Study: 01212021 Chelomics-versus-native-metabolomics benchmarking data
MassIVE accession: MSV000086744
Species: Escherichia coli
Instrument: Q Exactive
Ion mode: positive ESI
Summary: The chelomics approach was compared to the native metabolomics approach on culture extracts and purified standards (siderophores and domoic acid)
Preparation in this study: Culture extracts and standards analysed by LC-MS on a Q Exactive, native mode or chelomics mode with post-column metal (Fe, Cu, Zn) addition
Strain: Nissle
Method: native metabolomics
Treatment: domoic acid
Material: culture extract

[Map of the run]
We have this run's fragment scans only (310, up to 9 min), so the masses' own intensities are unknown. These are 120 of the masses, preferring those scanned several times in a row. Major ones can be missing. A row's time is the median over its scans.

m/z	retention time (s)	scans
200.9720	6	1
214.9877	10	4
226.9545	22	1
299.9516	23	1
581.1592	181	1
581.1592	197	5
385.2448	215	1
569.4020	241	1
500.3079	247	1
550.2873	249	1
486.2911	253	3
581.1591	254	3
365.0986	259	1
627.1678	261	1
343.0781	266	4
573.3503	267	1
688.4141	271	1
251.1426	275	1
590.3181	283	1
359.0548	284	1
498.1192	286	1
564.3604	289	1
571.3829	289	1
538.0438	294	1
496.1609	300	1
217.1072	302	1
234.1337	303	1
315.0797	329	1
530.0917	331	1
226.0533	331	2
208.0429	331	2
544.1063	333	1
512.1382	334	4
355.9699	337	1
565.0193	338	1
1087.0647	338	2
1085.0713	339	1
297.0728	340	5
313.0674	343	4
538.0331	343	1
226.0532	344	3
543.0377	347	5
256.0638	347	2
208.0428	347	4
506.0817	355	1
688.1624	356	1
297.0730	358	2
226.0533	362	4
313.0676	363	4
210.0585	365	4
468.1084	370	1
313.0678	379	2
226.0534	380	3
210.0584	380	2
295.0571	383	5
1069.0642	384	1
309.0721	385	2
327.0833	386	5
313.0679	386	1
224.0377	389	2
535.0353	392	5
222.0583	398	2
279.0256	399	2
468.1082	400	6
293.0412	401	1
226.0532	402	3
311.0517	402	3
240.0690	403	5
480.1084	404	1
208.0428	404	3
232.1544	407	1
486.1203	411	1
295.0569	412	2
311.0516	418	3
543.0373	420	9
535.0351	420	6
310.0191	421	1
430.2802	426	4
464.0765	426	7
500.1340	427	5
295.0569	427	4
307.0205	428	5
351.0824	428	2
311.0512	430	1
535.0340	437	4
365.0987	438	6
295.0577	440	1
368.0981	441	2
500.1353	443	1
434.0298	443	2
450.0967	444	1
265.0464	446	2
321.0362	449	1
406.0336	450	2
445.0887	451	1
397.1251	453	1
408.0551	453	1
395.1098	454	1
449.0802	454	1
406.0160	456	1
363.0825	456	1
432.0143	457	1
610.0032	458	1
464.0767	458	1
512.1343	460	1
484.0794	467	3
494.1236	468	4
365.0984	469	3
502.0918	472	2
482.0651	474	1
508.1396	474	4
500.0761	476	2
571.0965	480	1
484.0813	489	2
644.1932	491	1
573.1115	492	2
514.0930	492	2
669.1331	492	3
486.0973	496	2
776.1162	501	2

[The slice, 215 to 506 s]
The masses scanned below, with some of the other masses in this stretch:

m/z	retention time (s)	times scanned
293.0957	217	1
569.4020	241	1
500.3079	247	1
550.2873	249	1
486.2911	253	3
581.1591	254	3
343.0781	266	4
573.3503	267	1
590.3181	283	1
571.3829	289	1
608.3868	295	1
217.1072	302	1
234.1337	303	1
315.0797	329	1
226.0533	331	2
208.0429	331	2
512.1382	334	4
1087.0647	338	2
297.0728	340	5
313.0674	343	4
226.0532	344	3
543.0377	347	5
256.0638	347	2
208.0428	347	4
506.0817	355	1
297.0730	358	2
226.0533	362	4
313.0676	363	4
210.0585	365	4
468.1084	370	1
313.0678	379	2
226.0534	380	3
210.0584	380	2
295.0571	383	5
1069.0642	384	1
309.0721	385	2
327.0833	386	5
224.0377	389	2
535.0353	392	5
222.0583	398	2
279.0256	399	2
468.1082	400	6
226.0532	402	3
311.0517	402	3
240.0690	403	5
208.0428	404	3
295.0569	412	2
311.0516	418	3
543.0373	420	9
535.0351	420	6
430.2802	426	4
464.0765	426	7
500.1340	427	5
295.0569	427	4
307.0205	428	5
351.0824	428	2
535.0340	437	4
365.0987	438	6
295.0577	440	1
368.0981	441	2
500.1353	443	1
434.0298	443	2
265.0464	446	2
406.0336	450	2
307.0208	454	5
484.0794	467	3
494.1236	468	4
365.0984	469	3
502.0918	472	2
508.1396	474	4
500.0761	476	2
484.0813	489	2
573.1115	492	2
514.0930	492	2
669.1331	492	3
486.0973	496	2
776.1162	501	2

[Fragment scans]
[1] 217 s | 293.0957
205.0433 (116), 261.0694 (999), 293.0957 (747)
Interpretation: Best ion formula, uncertain: C14H17N2O3S+.
Annotated peaks: 293.0957: C14H17N2O3S+ precursor | 261.0694: C13H13N2O2S+ (CH4O lost) | 205.0433: C10H9N2OS+ (C4H8O2 lost)
Possible structures for C14H16N2O3S [M+H]+ (probability): COC(=O)C(C)Sc1nccn1-c1cccc(OC)c1 0.25 | COC(=O)C(C)Sc1nccn1-c1ccc(OC)cc1 0.04 | none of these 0.71

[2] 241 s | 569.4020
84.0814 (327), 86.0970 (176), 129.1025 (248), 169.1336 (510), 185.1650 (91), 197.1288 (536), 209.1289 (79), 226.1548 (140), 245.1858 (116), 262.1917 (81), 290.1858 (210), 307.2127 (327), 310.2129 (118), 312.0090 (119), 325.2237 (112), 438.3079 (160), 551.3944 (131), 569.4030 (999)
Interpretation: C28H53N6O6+; most likely C28H52N6O6 as [M+H]+. No structure assigned.
Annotated peaks: 569.4030: C28H53N6O6+ precursor | 551.3944: C28H51N6O5+ (H2O lost) | 438.3079: C22H40N5O4+ | 325.2237: C16H29N4O3+ | 310.2129: C16H28N3O3+ | 290.1858: C16H24N3O2+ | 262.1917: C15H24N3O+ | 245.1858: C12H25N2O3+ | 226.1548: C11H20N3O2+ | 209.1289: C11H17N2O2+ | 197.1288: C10H17N2O2+ | 185.1650: C10H21N2O+ | 169.1336: C9H17N2O+ | 129.1025: C6H13N2O+ | 86.0970: C5H12N+ | 84.0814: C5H10N+

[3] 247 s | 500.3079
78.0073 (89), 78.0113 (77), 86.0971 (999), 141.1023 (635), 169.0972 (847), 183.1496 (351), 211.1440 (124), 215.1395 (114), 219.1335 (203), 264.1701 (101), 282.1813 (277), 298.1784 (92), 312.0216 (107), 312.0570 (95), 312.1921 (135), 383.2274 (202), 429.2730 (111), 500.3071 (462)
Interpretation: C23H42N5O7+; most likely C23H41N5O7 as [M+H]+. No structure assigned.
Annotated peaks: 500.3071: C23H42N5O7+ precursor | 383.2274: C18H31N4O5+ | 312.1921: C15H26N3O4+ | 282.1813: C14H24N3O3+ | 264.1701: C14H22N3O2+ | 219.1335: C9H19N2O4+ | 215.1395: C10H19N2O3+ | 211.1440: C11H19N2O2+ | 183.1496: C10H19N2O+ | 169.0972: C8H13N2O2+ | 141.1023: C7H13N2O+ | 86.0971: C5H12N+

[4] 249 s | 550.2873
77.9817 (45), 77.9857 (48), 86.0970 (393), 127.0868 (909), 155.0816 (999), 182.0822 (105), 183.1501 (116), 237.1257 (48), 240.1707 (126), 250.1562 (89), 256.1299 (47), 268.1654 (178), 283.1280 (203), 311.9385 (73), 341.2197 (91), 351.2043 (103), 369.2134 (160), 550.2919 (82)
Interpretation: C26H40N5O8+; most likely C26H39N5O8 as [M+H]+. No structure assigned.
Annotated peaks: 550.2919: C26H40N5O8+ precursor | 369.2134: C17H29N4O5+ | 351.2043: C17H27N4O4+ | 341.2197: C16H29N4O4+ | 268.1654: C13H22N3O3+ | 256.1299: C11H18N3O4+ | 250.1562: C13H20N3O2+ | 240.1707: C12H22N3O2+ | 183.1501: C10H19N2O+ | 182.0822: C9H12NO3+ | 155.0816: C7H11N2O2+ | 127.0868: C6H11N2O+ | 86.0970: C5H12N+

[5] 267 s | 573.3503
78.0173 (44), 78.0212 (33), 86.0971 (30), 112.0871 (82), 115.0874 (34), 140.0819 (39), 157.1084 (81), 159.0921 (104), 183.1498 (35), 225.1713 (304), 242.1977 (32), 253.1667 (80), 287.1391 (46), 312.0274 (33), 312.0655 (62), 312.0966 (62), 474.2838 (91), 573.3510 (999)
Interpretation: C28H45N8O5+; most likely C28H44N8O5 as [M+H]+. No structure assigned.
Annotated peaks: 573.3510: C28H45N8O5+ precursor | 474.2838: C23H36N7O4+ (C5H9NO lost) | 287.1391: C16H19N2O3+ | 253.1667: C12H21N4O2+ | 242.1977: C11H24N5O+ | 225.1713: C11H21N4O+ | 183.1498: C10H19N2O+ | 159.0921: C10H11N2+ | 157.1084: C6H13N4O+ | 140.0819: C6H10N3O+ | 115.0874: C5H11N2O+ | 112.0871: C5H10N3+ | 86.0971: C5H12N+ | 78.0212: C4H2N2+•

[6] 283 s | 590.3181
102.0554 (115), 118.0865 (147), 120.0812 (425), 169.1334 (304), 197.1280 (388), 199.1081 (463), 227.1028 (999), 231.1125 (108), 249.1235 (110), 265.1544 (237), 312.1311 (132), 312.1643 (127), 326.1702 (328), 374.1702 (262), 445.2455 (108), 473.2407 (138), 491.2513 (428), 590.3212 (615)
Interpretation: C29H44N5O8+; most likely C29H43N5O8 as [M+H]+. No structure assigned.
Annotated peaks: 590.3212: C29H44N5O8+ precursor | 491.2513: C24H35N4O7+ (C5H9NO lost) | 473.2407: C24H33N4O6+ | 445.2455: C23H33N4O5+ | 374.1702: C19H24N3O5+ | 326.1702: C15H24N3O5+ | 312.1311: C12H18N5O5+ | 265.1544: C14H21N2O3+ | 249.1235: C13H17N2O3+ | 231.1125: C13H15N2O2+ | 227.1028: C10H15N2O4+ | 199.1081: C9H15N2O3+ | 197.1280: C10H17N2O2+ | 169.1334: C9H17N2O+ | 120.0812: C8H10N+ | 118.0865: C5H12NO2+ | 102.0554: C4H8NO2+
Possible structures for C29H43N5O8 [M+H]+ (probability): CC(C)C(N)C(=O)N1CCCC1C(=O)NC(CCC(=O)O)C(=O)NC(Cc1ccccc1)C(=O)NC(C(=O)O)C(C)C (in silico) 0.21 | none of these 0.79

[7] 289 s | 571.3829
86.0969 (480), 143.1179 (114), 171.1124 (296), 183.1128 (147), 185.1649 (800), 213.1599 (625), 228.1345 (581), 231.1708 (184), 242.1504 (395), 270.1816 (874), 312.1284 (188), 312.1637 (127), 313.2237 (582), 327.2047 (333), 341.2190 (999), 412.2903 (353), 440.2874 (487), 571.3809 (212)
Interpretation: C27H51N6O7+; most likely C27H50N6O7 as [M+H]+. No structure assigned. Likely class: Carboxylic acids and derivatives.
Annotated peaks: 571.3809: C27H51N6O7+ precursor | 440.2874: C21H38N5O5+ | 341.2190: C16H29N4O4+ | 313.2237: C15H29N4O3+ | 270.1816: C13H24N3O3+ | 242.1504: C11H20N3O3+ | 231.1708: C11H23N2O3+ | 228.1345: C10H18N3O3+ | 213.1599: C11H21N2O2+ | 185.1649: C10H21N2O+ | 183.1128: C9H15N2O2+ | 171.1124: C8H15N2O2+ | 143.1179: C7H15N2O+ | 86.0969: C5H12N+

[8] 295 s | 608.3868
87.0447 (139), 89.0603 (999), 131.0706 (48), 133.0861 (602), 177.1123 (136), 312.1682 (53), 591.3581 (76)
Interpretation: Best structure, with high confidence: HO-PEG13-OH, OCCOCCOCCOCCOCCOCCOCCOCCOCCOCCOCCOCCOCCO (C26H54O14, [M+NH4]+).
Annotated peaks: 591.3581: C26H55O14+ (NH3 lost) | 177.1123: C8H17O4+ | 133.0861: C6H13O3+ | 131.0706: C6H11O3+ | 89.0603: C4H9O2+ | 87.0447: C4H7O2+
Possible structures for C26H54O14 [M+NH4]+ (probability): HO-PEG13-OH, OCCOCCOCCOCCOCCOCCOCCOCCOCCOCCOCCOCCOCCO 0.95 | none of these 0.05

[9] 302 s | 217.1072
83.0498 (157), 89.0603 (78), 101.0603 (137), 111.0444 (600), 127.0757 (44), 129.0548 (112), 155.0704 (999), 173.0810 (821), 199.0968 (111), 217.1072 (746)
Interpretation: The ion is C10H17O5+.
Annotated peaks: 217.1072: C10H17O5+ precursor | 199.0968: C10H15O4+ (H2O lost) | 173.0810: C8H13O4+ (C2H4O lost) | 155.0704: C8H11O3+ (C2H6O2 lost) | 129.0548: C6H9O3+ (C4H8O2 lost) | 127.0757: C7H11O2+ (C3H6O3 lost) | 111.0444: C6H7O2+ | 101.0603: C5H9O2+ | 89.0603: C4H9O2+ | 83.0498: C5H7O+

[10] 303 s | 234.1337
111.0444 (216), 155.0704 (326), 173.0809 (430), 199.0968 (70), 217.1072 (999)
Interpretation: The ion is C10H20NO5+.
Annotated peaks: 217.1072: C10H17O5+ (NH3 lost) | 199.0968: C10H15O4+ (H2O + NH3 lost) | 173.0809: C8H13O4+ (C2H7NO lost) | 155.0704: C8H11O3+ | 111.0444: C6H7O2+

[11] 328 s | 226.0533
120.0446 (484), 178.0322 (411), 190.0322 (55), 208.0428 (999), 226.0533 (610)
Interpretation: C10H12NO3S+; most likely C10H11NO3S as [M+H]+. No structure assigned.
Annotated peaks: 226.0533: C10H12NO3S+ precursor | 208.0428: C10H10NO2S+ (H2O lost) | 178.0322: C9H8NOS+ (CH4O2 lost) | 120.0446: C7H6NO+
Possible structures for C10H11NO3S [M+H]+ (probability): OCC1N=C(c2ccccc2O)SC1O (in silico) 0.05 | Oc1ccccc1C1=NC(C(O)O)CS1 (in silico) 0.04 | OCC1(O)CSC(c2ccccc2O)=N1 (in silico) 0.03 | none of these 0.88

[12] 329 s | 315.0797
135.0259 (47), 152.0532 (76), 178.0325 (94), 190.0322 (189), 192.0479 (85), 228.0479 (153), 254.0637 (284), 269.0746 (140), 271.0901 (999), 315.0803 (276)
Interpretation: C16H15N2O3S+; most likely C16H14N2O3S as [M+H]+. No structure assigned.
Annotated peaks: 315.0803: C16H15N2O3S+ precursor | 271.0901: C15H15N2OS+ (CO2 lost) | 269.0746: C15H13N2OS+ (CH2O2 lost) | 254.0637: C15H12NOS+ (CH3NO2 lost) | 228.0479: C13H10NOS+ (C3H5NO2 lost) | 192.0479: C10H10NOS+ | 178.0325: C9H8NOS+ | 152.0532: C8H10NS+ | 135.0259: C8H7S+

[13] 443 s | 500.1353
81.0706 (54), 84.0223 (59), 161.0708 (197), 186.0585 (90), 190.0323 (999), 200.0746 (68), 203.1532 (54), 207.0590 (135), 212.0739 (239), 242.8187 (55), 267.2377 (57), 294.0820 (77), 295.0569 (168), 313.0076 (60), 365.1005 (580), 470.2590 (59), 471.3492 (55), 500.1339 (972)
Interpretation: C21H30N3O5S3+; most likely C21H29N3O5S3 as [M+H]+. No structure assigned.
Annotated peaks: 500.1339: C21H30N3O5S3+ precursor | 365.1005: C17H21N2O3S2+ | 295.0569: C13H15N2O2S2+ | 294.0820: C11H20NO4S2+ | 212.0739: C10H14NO2S+ | 207.0590: C10H11N2OS+ | 200.0746: C9H14NO2S+ | 186.0585: C8H12NO2S+ | 161.0708: C9H9N2O+ | 81.0706: C6H9+

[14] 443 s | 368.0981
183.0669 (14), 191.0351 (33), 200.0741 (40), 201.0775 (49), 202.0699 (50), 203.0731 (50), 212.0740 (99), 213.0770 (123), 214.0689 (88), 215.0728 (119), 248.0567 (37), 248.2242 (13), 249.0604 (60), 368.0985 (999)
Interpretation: Tentative formulas, best first: C17H22NO4S2+ 0.11. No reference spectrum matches.

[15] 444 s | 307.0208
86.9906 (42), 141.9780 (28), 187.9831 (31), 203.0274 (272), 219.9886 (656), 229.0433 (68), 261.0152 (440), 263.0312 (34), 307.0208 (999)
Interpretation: Tentatively O=C(O)C1CSC(c2csc(-c3ccccc3O)n2)=N1 (C13H10N2O3S2, [M+H]+). Likely class: Carboxylic acids and derivatives.
Annotated peaks: 307.0208: C13H11N2O3S2+ precursor | 263.0312: C12H11N2OS2+ (CO2 lost) | 261.0152: C12H9N2OS2+ (CH2O2 lost) | 229.0433: C12H9N2OS+ (CH2O2S lost) | 219.9886: C10H6NOS2+ (C3H5NO2 lost) | 203.0274: C10H7N2OS+ | 187.9831: C6H6NO2S2+ | 141.9780: C5H4NS2+ | 86.9906: C3H3OS+
Possible structures for C13H10N2O3S2 [M+H]+ (probability): O=C(O)C1CSC(c2csc(-c3ccccc3O)n2)=N1 0.55 | C=COc1ccc2nc(C3=NC(C(=O)O)CS3)sc2c1 0.06 | O=C(O)C1CSC(C=Cc2nc3ccc(O)cc3s2)=N1 0.03 | none of these 0.36

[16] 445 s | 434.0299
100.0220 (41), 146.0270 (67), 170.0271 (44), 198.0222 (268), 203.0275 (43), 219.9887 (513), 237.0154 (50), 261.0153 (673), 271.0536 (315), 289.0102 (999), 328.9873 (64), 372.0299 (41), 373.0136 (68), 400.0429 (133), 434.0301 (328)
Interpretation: C18H16N3O4S3+; most likely C18H15N3O4S3 as [M+H]+. No structure assigned.
Annotated peaks: 434.0301: C18H16N3O4S3+ precursor | 400.0429: C18H14N3O4S2+ (H2S lost) | 373.0136: C17H13N2O2S3+ (CH3NO2 lost) | 372.0299: C17H14N3OS3+ (CH2O3 lost) | 328.9873: C15H9N2OS3+ | 289.0102: C13H9N2O2S2+ | 271.0536: C14H11N2O2S+ | 261.0153: C12H9N2OS2+ | 237.0154: C10H9N2OS2+ | 219.9887: C10H6NOS2+ | 203.0275: C10H7N2OS+ | 198.0222: C8H8NO3S+ | 170.0271: C7H8NO2S+ | 146.0270: C5H8NO2S+ | 100.0220: C4H6NS+
Possible structures for C18H15N3O4S3 [M+H]+ (probability): O=C(O)C1CSC(CC(=O)C2CSC(c3csc(-c4ccccc4O)n3)=N2)=N1 (in silico) 0.16 | none of these 0.84

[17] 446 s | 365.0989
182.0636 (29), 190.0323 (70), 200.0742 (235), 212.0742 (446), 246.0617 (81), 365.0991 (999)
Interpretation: Best ion formula, uncertain: C17H21N2O3S2+.
Annotated peaks: 365.0991: C17H21N2O3S2+ precursor | 246.0617: C10H16NO2S2+ | 212.0742: C10H14NO2S+ | 200.0742: C9H14NO2S+ | 182.0636: C9H12NOS+

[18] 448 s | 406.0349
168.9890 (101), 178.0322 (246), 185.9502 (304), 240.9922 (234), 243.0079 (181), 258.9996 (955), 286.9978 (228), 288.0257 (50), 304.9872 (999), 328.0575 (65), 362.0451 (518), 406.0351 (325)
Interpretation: C17H16N3O3S3+; most likely C17H15N3O3S3 as [M+H]+. No structure assigned.
Annotated peaks: 406.0351: C17H16N3O3S3+ precursor | 362.0451: C16H16N3OS3+ (CO2 lost) | 328.0575: C16H14N3OS2+ (CH2O2S lost) | 304.9872: C13H9N2OS3+ | 288.0257: C13H10N3OS2+ | 286.9978: C10H11N2O2S3+ | 258.9996: C12H7N2OS2+ | 243.0079: C9H11N2S3+ | 240.9922: C9H9N2S3+ | 178.0322: C9H8NOS+ | 168.9890: C6H5N2S2+
Possible structures for C17H15N3O3S3 [M+H]+ (probability): CC1(C(=O)O)CSC(c2csc(C3CSC(c4ccccc4O)=N3)n2)=N1 (in silico) 0.22 | none of these 0.78

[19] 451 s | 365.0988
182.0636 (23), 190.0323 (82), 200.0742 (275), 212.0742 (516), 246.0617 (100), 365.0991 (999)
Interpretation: Best ion formula, uncertain: C17H21N2O3S2+.
Annotated peaks: 365.0991: C17H21N2O3S2+ precursor | 246.0617: C10H16NO2S2+ | 212.0742: C10H14NO2S+ | 200.0742: C9H14NO2S+ | 182.0636: C9H12NOS+

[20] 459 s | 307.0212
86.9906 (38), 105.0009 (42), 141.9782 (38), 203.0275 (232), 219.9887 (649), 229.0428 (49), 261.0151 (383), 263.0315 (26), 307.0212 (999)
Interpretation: Tentatively O=C(O)C1CSC(c2csc(-c3ccccc3O)n2)=N1 (C13H10N2O3S2, [M+H]+).
Annotated peaks: 307.0212: C13H11N2O3S2+ precursor | 263.0315: C12H11N2OS2+ (CO2 lost) | 261.0151: C12H9N2OS2+ (CH2O2 lost) | 229.0428: C12H9N2OS+ (CH2O2S lost) | 219.9887: C10H6NOS2+ (C3H5NO2 lost) | 203.0275: C10H7N2OS+ | 141.9782: C5H4NS2+ | 105.0009: C3H5O2S+ | 86.9906: C3H3OS+
Possible structures for C13H10N2O3S2 [M+H]+ (probability): O=C(O)C1CSC(c2csc(-c3ccccc3O)n2)=N1 0.55 | C=COc1ccc2nc(C3=NC(C(=O)O)CS3)sc2c1 0.06 | O=C(O)C1CSC(C=Cc2nc3ccc(O)cc3s2)=N1 0.03 | none of these 0.36

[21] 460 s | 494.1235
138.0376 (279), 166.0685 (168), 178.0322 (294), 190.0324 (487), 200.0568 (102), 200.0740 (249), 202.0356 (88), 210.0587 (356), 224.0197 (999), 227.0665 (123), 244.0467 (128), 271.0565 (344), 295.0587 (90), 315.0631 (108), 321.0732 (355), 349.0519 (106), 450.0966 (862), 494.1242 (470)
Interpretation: C22H28N3O4S3+; most likely C22H27N3O4S3 as [M+H]+. No structure assigned. A better scan would help confirm this.
Annotated peaks: 494.1242: C22H28N3O4S3+ precursor | 450.0966: C20H24N3O3S3+ (C2H4O lost) | 349.0519: C16H17N2OS3+ | 321.0732: C15H17N2O2S2+ | 315.0631: C16H15N2OS2+ | 244.0467: C10H14NO2S2+ | 227.0665: C10H15N2S2+ | 224.0197: C10H10NOS2+ | 210.0587: C10H12NO2S+ | 202.0356: C8H12NOS2+ | 200.0740: C9H14NO2S+ | 200.0568: C9H14NS2+ | 178.0322: C9H8NOS+ | 166.0685: C9H12NS+ | 138.0376: C7H8NS+

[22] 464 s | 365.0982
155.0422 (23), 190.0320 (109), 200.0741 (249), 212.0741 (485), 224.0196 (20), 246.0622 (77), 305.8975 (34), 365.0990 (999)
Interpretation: Best ion formula, uncertain: C17H21N2O3S2+.
Annotated peaks: 365.0990: C17H21N2O3S2+ precursor | 246.0622: C10H16NO2S2+ | 224.0196: C10H10NOS2+ | 212.0741: C10H14NO2S+ | 200.0741: C9H14NO2S+

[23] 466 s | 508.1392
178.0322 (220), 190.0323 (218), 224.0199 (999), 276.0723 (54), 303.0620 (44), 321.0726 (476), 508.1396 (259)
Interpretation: C23H30N3O4S3+; most likely C23H29N3O4S3 as [M+H]+. No structure assigned.
Annotated peaks: 508.1396: C23H30N3O4S3+ precursor | 321.0726: C15H17N2O2S2+ | 303.0620: C15H15N2OS2+ | 276.0723: C11H18NO3S2+ | 224.0199: C10H10NOS2+ | 178.0322: C9H8NOS+

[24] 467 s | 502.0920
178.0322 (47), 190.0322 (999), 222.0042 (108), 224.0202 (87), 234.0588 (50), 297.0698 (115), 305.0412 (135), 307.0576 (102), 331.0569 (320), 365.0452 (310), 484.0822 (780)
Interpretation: Neutral losses: H2O to 484.0822. Tentative formulas, best first: C22H20N3O9S+ 0.24. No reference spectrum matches.

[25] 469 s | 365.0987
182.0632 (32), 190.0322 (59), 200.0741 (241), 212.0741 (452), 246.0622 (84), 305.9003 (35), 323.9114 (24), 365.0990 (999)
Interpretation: Best ion formula, uncertain: C17H21N2O3S2+.
Annotated peaks: 365.0990: C17H21N2O3S2+ precursor | 246.0622: C10H16NO2S2+ | 212.0741: C10H14NO2S+ | 200.0741: C9H14NO2S+ | 182.0632: C9H12NOS+

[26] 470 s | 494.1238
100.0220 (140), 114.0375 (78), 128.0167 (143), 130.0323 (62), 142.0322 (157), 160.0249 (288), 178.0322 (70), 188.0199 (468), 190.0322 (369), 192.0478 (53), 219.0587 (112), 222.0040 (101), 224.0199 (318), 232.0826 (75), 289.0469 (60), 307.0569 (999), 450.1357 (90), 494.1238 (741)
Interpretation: C22H28N3O4S3+; most likely C22H27N3O4S3 as [M+H]+. No structure assigned.
Annotated peaks: 494.1238: C22H28N3O4S3+ precursor | 450.1357: C21H28N3O2S3+ (CO2 lost) | 307.0569: C14H15N2O2S2+ | 289.0469: C14H13N2OS2+ | 232.0826: C10H18NOS2+ | 224.0199: C10H10NOS2+ | 222.0040: C10H8NOS2+ | 219.0587: C11H11N2OS+ | 192.0478: C10H10NOS+ | 188.0199: C7H10NOS2+ | 178.0322: C9H8NOS+ | 160.0249: C6H10NS2+ | 142.0322: C6H8NOS+ | 130.0323: C5H8NOS+ | 128.0167: C5H6NOS+ | 114.0375: C5H8NS+ | 100.0220: C4H6NS+
Possible structures for C22H27N3O4S3 [M+H]+ (probability): CC1(C(=O)O)CSC(C(C)(C)C(O)C2CSC(C3CSC(c4ccccc4C=O)=N3)N2)=N1 (in silico) 0.07 | CN1C(C(=O)C(C)(C)C2=NC(C)(C(=O)O)CS2)CSC1C1CSC(c2ccccc2O)=N1 (in silico) 0.03 | none of these 0.90

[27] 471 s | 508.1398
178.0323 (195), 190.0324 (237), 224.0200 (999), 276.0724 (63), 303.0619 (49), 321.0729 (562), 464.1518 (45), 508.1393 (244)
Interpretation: C23H30N3O4S3+; most likely C23H29N3O4S3 as [M+H]+. No structure assigned. Likely class: Carboxylic acids and derivatives.
Annotated peaks: 508.1393: C23H30N3O4S3+ precursor | 464.1518: C22H30N3O2S3+ (CO2 lost) | 321.0729: C15H17N2O2S2+ | 303.0619: C15H15N2OS2+ | 276.0724: C11H18NO3S2+ | 224.0200: C10H10NOS2+ | 178.0323: C9H8NOS+

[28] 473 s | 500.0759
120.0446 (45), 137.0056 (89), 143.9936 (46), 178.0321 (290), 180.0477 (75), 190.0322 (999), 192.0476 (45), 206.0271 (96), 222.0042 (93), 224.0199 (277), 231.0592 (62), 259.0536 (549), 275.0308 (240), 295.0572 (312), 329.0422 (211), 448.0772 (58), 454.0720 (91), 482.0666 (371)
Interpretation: Reads as iron adduct ion (FeC15H28N2O11S+).

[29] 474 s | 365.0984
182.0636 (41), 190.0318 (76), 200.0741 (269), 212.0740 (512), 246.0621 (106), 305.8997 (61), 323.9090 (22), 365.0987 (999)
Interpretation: Best ion formula, uncertain: C17H21N2O3S2+.
Annotated peaks: 365.0987: C17H21N2O3S2+ precursor | 246.0621: C10H16NO2S2+ | 212.0740: C10H14NO2S+ | 200.0741: C9H14NO2S+ | 182.0636: C9H12NOS+

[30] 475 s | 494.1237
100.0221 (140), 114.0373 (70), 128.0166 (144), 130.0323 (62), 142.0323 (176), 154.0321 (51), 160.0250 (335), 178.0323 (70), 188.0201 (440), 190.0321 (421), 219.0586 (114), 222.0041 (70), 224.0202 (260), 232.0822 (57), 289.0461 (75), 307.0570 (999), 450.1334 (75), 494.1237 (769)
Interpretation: C22H28N3O4S3+; most likely C22H27N3O4S3 as [M+H]+. No structure assigned.
Annotated peaks: 494.1237: C22H28N3O4S3+ precursor | 450.1334: C21H28N3O2S3+ (CO2 lost) | 307.0570: C14H15N2O2S2+ | 289.0461: C14H13N2OS2+ | 232.0822: C10H18NOS2+ | 224.0202: C10H10NOS2+ | 222.0041: C10H8NOS2+ | 219.0586: C11H11N2OS+ | 188.0201: C7H10NOS2+ | 178.0323: C9H8NOS+ | 160.0250: C6H10NS2+ | 154.0321: C7H8NOS+ | 142.0323: C6H8NOS+ | 130.0323: C5H8NOS+ | 128.0166: C5H6NOS+ | 114.0373: C5H8NS+ | 100.0221: C4H6NS+
Possible structures for C22H27N3O4S3 [M+H]+ (probability): CC1(C(=O)O)CSC(C(C)(C)C(O)C2CSC(C3CSC(c4ccccc4C=O)=N3)N2)=N1 (in silico) 0.07 | CN1C(C(=O)C(C)(C)C2=NC(C)(C(=O)O)CS2)CSC1C1CSC(c2ccccc2O)=N1 (in silico) 0.03 | none of these 0.90

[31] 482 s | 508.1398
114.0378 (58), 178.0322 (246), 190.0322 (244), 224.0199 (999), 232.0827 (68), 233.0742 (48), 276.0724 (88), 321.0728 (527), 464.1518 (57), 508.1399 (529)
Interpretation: C23H30N3O4S3+; most likely C23H29N3O4S3 as [M+H]+. No structure assigned.
Annotated peaks: 508.1399: C23H30N3O4S3+ precursor | 464.1518: C22H30N3O2S3+ (CO2 lost) | 321.0728: C15H17N2O2S2+ | 276.0724: C11H18NO3S2+ | 233.0742: C12H13N2OS+ | 232.0827: C10H18NOS2+ | 224.0199: C10H10NOS2+ | 178.0322: C9H8NOS+ | 114.0378: C5H8NS+

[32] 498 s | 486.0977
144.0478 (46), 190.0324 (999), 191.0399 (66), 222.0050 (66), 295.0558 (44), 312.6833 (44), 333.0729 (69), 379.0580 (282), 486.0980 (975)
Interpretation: C23H24N3O3S3+; most likely C23H23N3O3S3 as [M+H]+. No structure assigned.
Annotated peaks: 486.0980: C23H24N3O3S3+ precursor | 379.0580: C20H15N2O2S2+ | 333.0729: C16H17N2O2S2+ | 295.0558: C13H15N2O2S2+ | 222.0050: C10H8NOS2+ | 144.0478: C6H10NOS+

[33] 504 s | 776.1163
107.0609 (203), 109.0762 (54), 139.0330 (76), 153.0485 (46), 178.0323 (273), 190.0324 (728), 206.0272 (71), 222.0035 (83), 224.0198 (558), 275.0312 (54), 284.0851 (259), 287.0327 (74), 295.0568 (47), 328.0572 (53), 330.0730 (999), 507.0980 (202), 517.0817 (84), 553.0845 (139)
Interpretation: By mass alone: 109.0762 C6H9N2+, 107.0609 C6H7N2+. Formula: undetermined. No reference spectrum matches.

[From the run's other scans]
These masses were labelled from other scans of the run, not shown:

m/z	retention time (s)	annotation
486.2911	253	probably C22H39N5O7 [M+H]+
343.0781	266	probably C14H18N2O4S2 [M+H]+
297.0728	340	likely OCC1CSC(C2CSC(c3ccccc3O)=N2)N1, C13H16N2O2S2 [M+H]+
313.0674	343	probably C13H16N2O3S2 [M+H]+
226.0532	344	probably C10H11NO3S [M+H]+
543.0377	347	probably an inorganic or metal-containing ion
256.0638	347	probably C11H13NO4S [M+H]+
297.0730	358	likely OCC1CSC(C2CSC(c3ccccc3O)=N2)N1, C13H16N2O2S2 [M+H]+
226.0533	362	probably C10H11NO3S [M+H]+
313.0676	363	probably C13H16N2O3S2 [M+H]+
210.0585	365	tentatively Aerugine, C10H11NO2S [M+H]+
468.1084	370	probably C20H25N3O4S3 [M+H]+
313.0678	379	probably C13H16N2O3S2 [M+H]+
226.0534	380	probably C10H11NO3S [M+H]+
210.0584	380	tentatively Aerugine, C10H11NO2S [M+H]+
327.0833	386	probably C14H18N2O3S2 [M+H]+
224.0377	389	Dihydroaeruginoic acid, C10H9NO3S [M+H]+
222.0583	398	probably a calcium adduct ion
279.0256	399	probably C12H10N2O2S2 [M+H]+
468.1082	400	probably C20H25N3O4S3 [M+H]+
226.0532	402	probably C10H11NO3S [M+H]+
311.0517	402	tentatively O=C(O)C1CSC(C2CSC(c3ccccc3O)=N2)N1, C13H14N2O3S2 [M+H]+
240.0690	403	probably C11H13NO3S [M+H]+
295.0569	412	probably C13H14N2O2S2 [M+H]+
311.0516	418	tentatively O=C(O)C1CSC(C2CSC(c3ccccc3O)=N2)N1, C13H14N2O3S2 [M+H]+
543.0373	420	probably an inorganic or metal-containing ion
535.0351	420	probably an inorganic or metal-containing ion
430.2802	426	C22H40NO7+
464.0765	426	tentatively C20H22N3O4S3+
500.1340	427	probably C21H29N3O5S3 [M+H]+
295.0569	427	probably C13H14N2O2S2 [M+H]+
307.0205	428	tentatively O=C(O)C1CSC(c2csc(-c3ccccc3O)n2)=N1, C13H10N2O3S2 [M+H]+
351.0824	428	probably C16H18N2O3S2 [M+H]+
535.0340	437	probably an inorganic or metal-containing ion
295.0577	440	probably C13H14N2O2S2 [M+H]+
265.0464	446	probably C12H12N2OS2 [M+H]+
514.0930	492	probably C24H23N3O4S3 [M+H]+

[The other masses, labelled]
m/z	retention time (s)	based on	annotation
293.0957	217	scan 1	tentatively C14H17N2O3S+
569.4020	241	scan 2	probably C28H52N6O6 [M+H]+
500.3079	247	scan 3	probably C23H41N5O7 [M+H]+
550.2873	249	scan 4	probably C26H39N5O8 [M+H]+
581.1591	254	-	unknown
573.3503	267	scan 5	probably C28H44N8O5 [M+H]+
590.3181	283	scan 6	probably C29H43N5O8 [M+H]+
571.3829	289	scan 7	probably C27H50N6O7 [M+H]+
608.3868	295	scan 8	HO-PEG13-OH, C26H54O14 [M+NH4]+, usually a lab contaminant
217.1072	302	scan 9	C10H17O5+
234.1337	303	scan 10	C10H20NO5+
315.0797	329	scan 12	probably C16H14N2O3S [M+H]+
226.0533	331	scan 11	probably C10H11NO3S [M+H]+
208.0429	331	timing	probably [M+H-H2O]+ of the molecule that gives 226.0533 (C10H11NO3S)
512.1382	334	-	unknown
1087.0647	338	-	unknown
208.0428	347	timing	probably [M+H-H2O]+ of the molecule that gives 226.0532 (C10H11NO3S)
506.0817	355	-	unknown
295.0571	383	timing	probably [M+H-H2O]+ of the molecule that gives 313.0678 (C13H16N2O3S2)
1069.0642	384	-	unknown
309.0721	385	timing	probably [M+H-H2O]+ of the molecule that gives 327.0833 (C14H18N2O3S2)
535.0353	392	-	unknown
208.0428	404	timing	probably [M+H-H2O]+ of the molecule that gives 226.0532 (C10H11NO3S)
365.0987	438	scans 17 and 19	tentatively C17H21N2O3S2+
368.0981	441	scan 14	unknown
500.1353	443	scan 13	probably C21H29N3O5S3 [M+H]+
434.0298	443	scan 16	probably C18H15N3O4S3 [M+H]+
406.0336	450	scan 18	probably C17H15N3O3S3 [M+H]+
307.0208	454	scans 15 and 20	tentatively O=C(O)C1CSC(c2csc(-c3ccccc3O)n2)=N1, C13H10N2O3S2 [M+H]+
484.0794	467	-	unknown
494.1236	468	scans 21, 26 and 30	probably C22H27N3O4S3 [M+H]+
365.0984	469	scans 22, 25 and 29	tentatively C17H21N2O3S2+
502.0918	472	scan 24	unknown
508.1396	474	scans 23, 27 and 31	probably C23H29N3O4S3 [M+H]+
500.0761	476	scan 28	probably an iron adduct ion
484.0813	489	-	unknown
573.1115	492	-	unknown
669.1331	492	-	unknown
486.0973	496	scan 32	probably C23H23N3O3S3 [M+H]+
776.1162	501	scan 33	unknown

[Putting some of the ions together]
- At 331 s, 2 masses probably come from one molecule, C10H11NO3S: 226.0533 [M+H]+ and 208.0429 [M+H-H2O]+.
- At 344 s, 2 masses probably come from one molecule, C10H11NO3S: 226.0532 [M+H]+ and 208.0428 [M+H-H2O]+.
- At 379 s, 2 masses probably come from one molecule, C13H16N2O3S2: 313.0678 [M+H]+ and 295.0571 [M+H-H2O]+.
- At 386 s, 2 masses probably come from one molecule, C14H18N2O3S2: 327.0833 [M+H]+ and 309.0721 [M+H-H2O]+.
- At 402 s, 2 masses probably come from one molecule, C10H11NO3S: 226.0532 [M+H]+ and 208.0428 [M+H-H2O]+.